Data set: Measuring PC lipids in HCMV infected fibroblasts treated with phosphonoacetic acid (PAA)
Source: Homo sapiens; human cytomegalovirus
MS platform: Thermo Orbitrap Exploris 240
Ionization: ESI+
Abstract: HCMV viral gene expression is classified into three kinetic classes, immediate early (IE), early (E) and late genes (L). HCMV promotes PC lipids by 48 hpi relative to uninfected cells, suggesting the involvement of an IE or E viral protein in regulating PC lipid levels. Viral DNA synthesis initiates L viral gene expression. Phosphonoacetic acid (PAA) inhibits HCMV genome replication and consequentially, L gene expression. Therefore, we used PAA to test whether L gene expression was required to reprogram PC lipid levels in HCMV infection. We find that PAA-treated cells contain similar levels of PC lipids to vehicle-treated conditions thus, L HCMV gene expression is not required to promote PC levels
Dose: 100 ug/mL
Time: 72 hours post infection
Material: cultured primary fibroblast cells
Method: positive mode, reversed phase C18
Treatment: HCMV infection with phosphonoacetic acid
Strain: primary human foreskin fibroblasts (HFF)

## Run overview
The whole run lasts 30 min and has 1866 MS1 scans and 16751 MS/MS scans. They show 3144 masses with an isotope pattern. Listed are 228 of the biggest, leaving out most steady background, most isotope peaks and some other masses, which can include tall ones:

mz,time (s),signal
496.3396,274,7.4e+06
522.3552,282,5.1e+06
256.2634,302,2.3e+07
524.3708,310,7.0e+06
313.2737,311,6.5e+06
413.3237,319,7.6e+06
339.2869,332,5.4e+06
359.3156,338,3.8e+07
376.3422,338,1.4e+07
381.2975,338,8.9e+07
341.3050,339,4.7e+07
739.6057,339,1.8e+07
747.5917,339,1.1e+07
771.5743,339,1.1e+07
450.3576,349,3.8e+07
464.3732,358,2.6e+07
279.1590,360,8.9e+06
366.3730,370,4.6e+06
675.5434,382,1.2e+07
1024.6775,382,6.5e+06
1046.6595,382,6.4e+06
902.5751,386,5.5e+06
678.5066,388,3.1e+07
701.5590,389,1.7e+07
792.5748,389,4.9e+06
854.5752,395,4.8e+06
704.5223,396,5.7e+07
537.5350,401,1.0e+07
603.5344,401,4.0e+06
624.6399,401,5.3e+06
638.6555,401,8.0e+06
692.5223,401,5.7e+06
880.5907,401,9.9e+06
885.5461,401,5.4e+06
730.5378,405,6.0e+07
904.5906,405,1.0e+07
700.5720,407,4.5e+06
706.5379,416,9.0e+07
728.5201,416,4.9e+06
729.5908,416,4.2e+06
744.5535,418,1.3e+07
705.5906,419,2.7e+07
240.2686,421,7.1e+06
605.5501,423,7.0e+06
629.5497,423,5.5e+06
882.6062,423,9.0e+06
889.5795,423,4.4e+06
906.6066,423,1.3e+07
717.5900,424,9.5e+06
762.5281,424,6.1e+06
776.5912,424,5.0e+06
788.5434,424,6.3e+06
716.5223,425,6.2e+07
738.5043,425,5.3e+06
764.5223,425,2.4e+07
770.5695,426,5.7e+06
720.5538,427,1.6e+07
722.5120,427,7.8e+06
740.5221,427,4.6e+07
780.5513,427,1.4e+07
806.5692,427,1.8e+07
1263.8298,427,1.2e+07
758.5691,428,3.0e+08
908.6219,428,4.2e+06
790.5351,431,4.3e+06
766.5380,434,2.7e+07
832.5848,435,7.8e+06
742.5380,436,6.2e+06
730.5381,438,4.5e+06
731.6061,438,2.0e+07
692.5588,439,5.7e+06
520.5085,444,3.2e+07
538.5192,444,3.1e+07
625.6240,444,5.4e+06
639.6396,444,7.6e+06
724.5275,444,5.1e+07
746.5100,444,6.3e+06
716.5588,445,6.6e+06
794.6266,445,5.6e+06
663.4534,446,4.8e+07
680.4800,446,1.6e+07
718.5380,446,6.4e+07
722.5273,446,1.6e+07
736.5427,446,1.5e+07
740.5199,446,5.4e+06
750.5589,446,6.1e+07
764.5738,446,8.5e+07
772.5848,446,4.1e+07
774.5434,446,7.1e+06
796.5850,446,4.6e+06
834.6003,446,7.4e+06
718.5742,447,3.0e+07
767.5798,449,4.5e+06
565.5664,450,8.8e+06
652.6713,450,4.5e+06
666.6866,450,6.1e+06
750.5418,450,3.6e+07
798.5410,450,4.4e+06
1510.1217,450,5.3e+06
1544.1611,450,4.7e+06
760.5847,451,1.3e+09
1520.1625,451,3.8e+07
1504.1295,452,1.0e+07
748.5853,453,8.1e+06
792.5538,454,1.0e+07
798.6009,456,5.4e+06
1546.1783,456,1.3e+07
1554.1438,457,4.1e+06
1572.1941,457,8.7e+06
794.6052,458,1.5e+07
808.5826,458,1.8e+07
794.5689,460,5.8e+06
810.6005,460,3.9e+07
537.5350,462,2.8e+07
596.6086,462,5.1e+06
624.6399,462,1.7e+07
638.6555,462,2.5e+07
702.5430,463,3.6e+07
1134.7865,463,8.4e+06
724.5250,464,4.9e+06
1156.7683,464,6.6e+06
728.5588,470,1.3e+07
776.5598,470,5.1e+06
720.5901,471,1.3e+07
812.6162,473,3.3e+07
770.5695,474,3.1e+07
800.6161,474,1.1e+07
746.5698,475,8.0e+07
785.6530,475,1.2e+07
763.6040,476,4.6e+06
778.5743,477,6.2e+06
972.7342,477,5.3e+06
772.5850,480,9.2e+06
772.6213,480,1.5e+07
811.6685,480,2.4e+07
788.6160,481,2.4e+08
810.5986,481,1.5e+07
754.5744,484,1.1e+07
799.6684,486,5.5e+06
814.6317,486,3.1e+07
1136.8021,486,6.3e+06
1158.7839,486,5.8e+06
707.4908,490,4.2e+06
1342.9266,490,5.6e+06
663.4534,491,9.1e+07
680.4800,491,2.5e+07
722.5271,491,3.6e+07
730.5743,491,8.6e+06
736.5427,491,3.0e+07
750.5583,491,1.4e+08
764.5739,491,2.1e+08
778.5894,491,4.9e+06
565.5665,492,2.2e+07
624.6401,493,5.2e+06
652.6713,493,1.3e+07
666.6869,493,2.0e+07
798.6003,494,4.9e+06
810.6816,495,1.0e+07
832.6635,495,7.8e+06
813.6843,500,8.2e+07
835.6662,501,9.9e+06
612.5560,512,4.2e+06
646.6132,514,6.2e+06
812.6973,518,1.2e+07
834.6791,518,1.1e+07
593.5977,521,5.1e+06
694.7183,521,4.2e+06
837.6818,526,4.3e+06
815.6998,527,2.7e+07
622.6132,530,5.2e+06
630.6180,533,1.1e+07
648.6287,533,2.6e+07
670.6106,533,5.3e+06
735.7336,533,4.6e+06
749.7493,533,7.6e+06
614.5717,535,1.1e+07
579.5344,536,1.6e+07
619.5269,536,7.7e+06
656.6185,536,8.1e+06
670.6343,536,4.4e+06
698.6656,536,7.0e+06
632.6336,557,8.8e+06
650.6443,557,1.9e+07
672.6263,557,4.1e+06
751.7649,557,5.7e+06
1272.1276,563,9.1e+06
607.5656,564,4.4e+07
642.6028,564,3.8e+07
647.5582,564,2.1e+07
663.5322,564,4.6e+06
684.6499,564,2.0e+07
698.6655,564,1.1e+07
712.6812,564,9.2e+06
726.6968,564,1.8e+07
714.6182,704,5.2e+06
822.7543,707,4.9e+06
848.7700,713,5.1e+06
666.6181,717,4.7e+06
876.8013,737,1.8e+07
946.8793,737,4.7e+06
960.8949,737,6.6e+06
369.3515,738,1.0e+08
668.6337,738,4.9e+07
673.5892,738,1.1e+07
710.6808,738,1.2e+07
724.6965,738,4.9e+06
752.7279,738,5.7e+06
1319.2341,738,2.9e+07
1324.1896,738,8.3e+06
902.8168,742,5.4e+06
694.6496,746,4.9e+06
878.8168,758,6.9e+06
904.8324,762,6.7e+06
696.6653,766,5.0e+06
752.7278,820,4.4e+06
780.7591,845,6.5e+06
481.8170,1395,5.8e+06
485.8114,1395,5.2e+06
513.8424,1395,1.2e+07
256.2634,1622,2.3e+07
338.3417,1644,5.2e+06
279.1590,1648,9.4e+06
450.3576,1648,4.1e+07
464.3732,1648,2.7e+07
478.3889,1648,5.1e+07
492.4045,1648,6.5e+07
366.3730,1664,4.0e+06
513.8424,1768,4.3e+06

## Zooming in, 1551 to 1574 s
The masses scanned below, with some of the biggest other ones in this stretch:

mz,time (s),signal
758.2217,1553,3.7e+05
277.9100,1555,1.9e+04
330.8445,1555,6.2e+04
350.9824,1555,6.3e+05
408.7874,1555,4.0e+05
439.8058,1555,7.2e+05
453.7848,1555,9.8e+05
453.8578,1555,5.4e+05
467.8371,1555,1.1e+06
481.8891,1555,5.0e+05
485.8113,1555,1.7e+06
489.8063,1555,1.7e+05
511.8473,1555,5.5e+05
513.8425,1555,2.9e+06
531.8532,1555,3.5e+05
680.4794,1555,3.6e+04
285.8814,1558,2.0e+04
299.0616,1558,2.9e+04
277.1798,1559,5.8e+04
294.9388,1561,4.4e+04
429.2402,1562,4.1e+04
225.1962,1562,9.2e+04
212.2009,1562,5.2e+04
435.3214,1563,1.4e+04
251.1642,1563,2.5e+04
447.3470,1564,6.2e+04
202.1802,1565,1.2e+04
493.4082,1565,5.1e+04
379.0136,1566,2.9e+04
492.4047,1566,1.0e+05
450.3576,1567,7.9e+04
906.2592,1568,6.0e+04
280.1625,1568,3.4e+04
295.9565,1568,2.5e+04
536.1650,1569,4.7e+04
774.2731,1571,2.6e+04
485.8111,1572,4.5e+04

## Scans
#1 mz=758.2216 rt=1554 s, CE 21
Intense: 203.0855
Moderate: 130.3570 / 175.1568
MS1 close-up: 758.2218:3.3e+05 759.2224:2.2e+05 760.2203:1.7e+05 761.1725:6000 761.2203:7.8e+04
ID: Likely siloxane background ion. A better scan would help confirm this.

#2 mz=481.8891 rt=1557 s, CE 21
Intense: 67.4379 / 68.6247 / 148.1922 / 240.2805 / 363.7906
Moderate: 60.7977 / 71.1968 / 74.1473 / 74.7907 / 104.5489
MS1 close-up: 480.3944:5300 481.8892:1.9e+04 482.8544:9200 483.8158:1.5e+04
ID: Likely inorganic or metal-containing ion. A better scan would help confirm this.

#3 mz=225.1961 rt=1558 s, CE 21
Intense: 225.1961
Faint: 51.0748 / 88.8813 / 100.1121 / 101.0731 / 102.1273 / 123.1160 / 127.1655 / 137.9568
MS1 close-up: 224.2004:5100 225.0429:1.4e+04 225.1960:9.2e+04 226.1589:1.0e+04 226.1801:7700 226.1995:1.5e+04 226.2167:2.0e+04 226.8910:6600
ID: Tentatively Dicyclohexylurea, O=C(NC1CCCCC1)NC1CCCCC1 (C13H24N2O, [M+H]+).
Peak formulas, by exact mass:
  100.1121 = C6H14N+
  102.1273 = C6H16N+
  123.1160 = C9H15+
  225.1961 = C13H25N2O+ (precursor)
Possible structures for C13H24N2O [M+H]+ (probability):
  52% Dicyclohexylurea, O=C(NC1CCCCC1)NC1CCCCC1
  48% other

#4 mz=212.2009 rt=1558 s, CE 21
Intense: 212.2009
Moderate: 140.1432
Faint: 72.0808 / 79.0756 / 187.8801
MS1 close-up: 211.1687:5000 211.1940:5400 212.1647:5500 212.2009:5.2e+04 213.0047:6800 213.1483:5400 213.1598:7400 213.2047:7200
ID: Composition C13H26NO+; not identified further.
Peak formulas, by exact mass:
  72.0808 = C4H10N+
  140.1432 = C9H18N+
  212.2009 = C13H26NO+ (precursor)

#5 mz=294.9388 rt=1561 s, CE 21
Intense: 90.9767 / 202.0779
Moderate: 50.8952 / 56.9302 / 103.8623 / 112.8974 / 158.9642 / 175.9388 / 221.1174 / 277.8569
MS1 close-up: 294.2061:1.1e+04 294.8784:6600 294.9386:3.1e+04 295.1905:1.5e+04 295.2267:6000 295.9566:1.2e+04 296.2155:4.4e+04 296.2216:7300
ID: Likely salt cluster ion.

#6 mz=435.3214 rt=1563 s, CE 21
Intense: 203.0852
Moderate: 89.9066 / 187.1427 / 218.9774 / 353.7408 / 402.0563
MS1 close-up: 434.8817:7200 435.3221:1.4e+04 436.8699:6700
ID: Candidate ion formulas, none certain: C25H43N2O4+, score 0.20.

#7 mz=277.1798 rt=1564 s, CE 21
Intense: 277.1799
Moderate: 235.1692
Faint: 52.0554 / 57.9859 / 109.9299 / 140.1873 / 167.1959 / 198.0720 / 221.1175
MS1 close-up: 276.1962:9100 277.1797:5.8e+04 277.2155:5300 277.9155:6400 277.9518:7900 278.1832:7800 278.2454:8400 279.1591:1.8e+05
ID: Tentative composition C17H25O3+.

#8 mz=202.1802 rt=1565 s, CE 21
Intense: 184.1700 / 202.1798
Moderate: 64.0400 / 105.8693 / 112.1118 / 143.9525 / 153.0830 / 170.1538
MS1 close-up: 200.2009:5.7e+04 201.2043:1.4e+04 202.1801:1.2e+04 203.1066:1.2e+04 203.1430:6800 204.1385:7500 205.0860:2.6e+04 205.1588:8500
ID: C11H24NO2+; most likely C11H23NO2 as [M+H]+. No structure assigned.
Peak formulas, by exact mass:
  64.0400 = CH6NO2+
  112.1118 = C7H14N+
  170.1538 = C10H20NO+
  184.1700 = C11H22NO+
  202.1798 = C11H24NO2+ (precursor)
Possible structures for C11H23NO2 [M+H]+ (probability):
  10% 11-aminoundecanoicacid, NCCCCCCCCCCC(=O)O
  90% other

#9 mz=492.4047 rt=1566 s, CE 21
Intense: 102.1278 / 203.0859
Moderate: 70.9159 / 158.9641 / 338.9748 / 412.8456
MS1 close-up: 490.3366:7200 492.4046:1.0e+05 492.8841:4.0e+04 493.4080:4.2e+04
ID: Tentative composition C30H54NO4+.

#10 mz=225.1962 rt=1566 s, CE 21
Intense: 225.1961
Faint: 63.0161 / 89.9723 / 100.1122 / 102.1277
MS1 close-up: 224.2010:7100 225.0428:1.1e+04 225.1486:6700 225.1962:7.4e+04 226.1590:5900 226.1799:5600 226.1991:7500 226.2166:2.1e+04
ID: C13H25N2O+; most likely C13H24N2O as [M+H]+. No structure assigned.
Peak formulas, by exact mass:
  100.1122 = C6H14N+
  102.1277 = C6H16N+
  225.1961 = C13H25N2O+ (precursor)
Possible structures for C13H24N2O [M+H]+ (probability):
  36% Dicyclohexylurea, O=C(NC1CCCCC1)NC1CCCCC1
  64% other

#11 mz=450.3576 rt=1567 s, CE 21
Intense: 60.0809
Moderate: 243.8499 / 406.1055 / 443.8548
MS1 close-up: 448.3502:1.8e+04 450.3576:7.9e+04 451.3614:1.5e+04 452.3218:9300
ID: Tentative composition C27H48NO4+.
Peak formulas, by exact mass:
  60.0809 = C3H10N+

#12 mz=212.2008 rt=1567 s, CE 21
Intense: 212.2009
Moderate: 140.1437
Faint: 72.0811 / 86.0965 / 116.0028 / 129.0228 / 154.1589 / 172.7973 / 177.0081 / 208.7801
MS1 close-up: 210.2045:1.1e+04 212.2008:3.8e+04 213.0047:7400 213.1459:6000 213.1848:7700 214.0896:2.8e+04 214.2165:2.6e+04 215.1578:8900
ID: Composition C13H26NO+; not identified further.
Peak formulas, by exact mass:
  72.0811 = C4H10N+
  86.0965 = C5H12N+
  140.1437 = C9H18N+
  154.1589 = C10H20N+
  212.2009 = C13H26NO+ (precursor)

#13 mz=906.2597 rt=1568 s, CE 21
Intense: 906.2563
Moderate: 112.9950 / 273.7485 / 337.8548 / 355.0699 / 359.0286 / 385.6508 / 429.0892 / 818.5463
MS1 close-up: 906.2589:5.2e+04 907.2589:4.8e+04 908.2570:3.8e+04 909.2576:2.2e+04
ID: Likely siloxane background ion. A better scan would help confirm this.

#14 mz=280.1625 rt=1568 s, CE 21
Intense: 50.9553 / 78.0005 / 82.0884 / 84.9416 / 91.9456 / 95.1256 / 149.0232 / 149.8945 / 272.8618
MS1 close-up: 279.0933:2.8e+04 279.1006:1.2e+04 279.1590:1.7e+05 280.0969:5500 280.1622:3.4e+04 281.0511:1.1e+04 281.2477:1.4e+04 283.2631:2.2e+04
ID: Composition C16H23O4+; not identified further. The selected precursor is its M+1 isotope peak.

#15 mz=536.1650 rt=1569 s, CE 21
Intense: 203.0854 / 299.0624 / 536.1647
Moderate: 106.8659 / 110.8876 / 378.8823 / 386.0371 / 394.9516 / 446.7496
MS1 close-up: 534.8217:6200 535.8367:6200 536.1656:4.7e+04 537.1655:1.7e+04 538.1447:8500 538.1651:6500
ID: Likely siloxane background ion. A better scan would help confirm this.

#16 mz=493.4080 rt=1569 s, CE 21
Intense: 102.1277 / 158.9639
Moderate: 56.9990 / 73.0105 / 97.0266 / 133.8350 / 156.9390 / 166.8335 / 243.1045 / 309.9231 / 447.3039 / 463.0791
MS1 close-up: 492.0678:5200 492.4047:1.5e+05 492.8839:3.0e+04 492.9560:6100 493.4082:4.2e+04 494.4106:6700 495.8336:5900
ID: Tentative composition C30H54NO4+. The selected precursor is its M+1 isotope peak.

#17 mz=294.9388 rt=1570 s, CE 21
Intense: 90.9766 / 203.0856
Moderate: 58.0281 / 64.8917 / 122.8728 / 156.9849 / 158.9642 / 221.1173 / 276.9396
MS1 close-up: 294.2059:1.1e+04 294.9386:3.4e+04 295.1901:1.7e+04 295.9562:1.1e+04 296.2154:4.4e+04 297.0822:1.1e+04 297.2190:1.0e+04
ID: Likely salt cluster ion.

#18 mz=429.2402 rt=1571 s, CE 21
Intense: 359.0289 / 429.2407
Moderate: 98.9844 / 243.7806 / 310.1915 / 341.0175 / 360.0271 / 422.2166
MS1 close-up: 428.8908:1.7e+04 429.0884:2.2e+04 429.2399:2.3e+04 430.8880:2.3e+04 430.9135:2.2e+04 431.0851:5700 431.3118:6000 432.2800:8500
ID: Likely siloxane background ion. A better scan would help confirm this. The spectrum may be mixed.

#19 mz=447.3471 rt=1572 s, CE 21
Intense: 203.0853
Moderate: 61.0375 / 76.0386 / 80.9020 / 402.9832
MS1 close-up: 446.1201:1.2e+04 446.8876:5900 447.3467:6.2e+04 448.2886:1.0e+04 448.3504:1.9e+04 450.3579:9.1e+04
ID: Tentative composition C28H47O4+.

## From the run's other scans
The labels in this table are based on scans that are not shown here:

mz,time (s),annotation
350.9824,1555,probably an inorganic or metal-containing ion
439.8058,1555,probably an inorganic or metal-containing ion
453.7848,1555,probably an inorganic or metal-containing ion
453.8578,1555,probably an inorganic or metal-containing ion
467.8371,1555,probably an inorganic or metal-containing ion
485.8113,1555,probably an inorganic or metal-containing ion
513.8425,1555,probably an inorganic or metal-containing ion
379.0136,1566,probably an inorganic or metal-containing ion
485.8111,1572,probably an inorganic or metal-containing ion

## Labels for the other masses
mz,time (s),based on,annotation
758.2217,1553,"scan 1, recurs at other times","probably a siloxane background ion (perhaps background, or a peak's tail)"
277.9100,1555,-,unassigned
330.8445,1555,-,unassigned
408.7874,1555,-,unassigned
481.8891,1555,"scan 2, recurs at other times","probably an inorganic or metal-containing ion (perhaps background, or a peak's tail)"
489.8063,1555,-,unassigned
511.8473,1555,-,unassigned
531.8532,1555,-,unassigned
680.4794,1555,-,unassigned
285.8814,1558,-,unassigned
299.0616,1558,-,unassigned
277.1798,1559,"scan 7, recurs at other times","tentatively C17H25O3+ (perhaps background, or a peak's tail)"
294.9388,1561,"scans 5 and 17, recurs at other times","probably a salt cluster ion (perhaps background, or a peak's tail)"
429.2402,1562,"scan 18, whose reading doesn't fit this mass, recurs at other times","unassigned (perhaps background, or a peak's tail)"
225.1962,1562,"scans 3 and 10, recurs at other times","tentatively Dicyclohexylurea, C13H24N2O [M+H]+, usually a lab contaminant (perhaps background, or a peak's tail)"
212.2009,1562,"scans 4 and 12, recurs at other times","C13H26NO+ (perhaps background, or a peak's tail)"
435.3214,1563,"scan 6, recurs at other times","unassigned (perhaps background, or a peak's tail)"
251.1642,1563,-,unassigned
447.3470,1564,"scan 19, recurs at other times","tentatively C28H47O4+ (perhaps background, or a peak's tail)"
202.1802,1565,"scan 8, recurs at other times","probably C11H23NO2 [M+H]+ (perhaps background, or a peak's tail)"
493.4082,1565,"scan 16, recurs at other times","perhaps an isotope peak of C30H54NO4+ (perhaps background, or a peak's tail)"
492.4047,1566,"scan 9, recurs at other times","tentatively C30H54NO4+ (perhaps background, or a peak's tail)"
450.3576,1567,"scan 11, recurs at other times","tentatively C27H48NO4+ (perhaps background, or a peak's tail)"
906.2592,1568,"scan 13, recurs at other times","probably a siloxane background ion (perhaps background, or a peak's tail)"
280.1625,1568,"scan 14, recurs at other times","perhaps an isotope peak of C16H23O4+ (perhaps background, or a peak's tail)"
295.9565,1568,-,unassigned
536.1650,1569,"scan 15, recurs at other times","probably a siloxane background ion (perhaps background, or a peak's tail)"
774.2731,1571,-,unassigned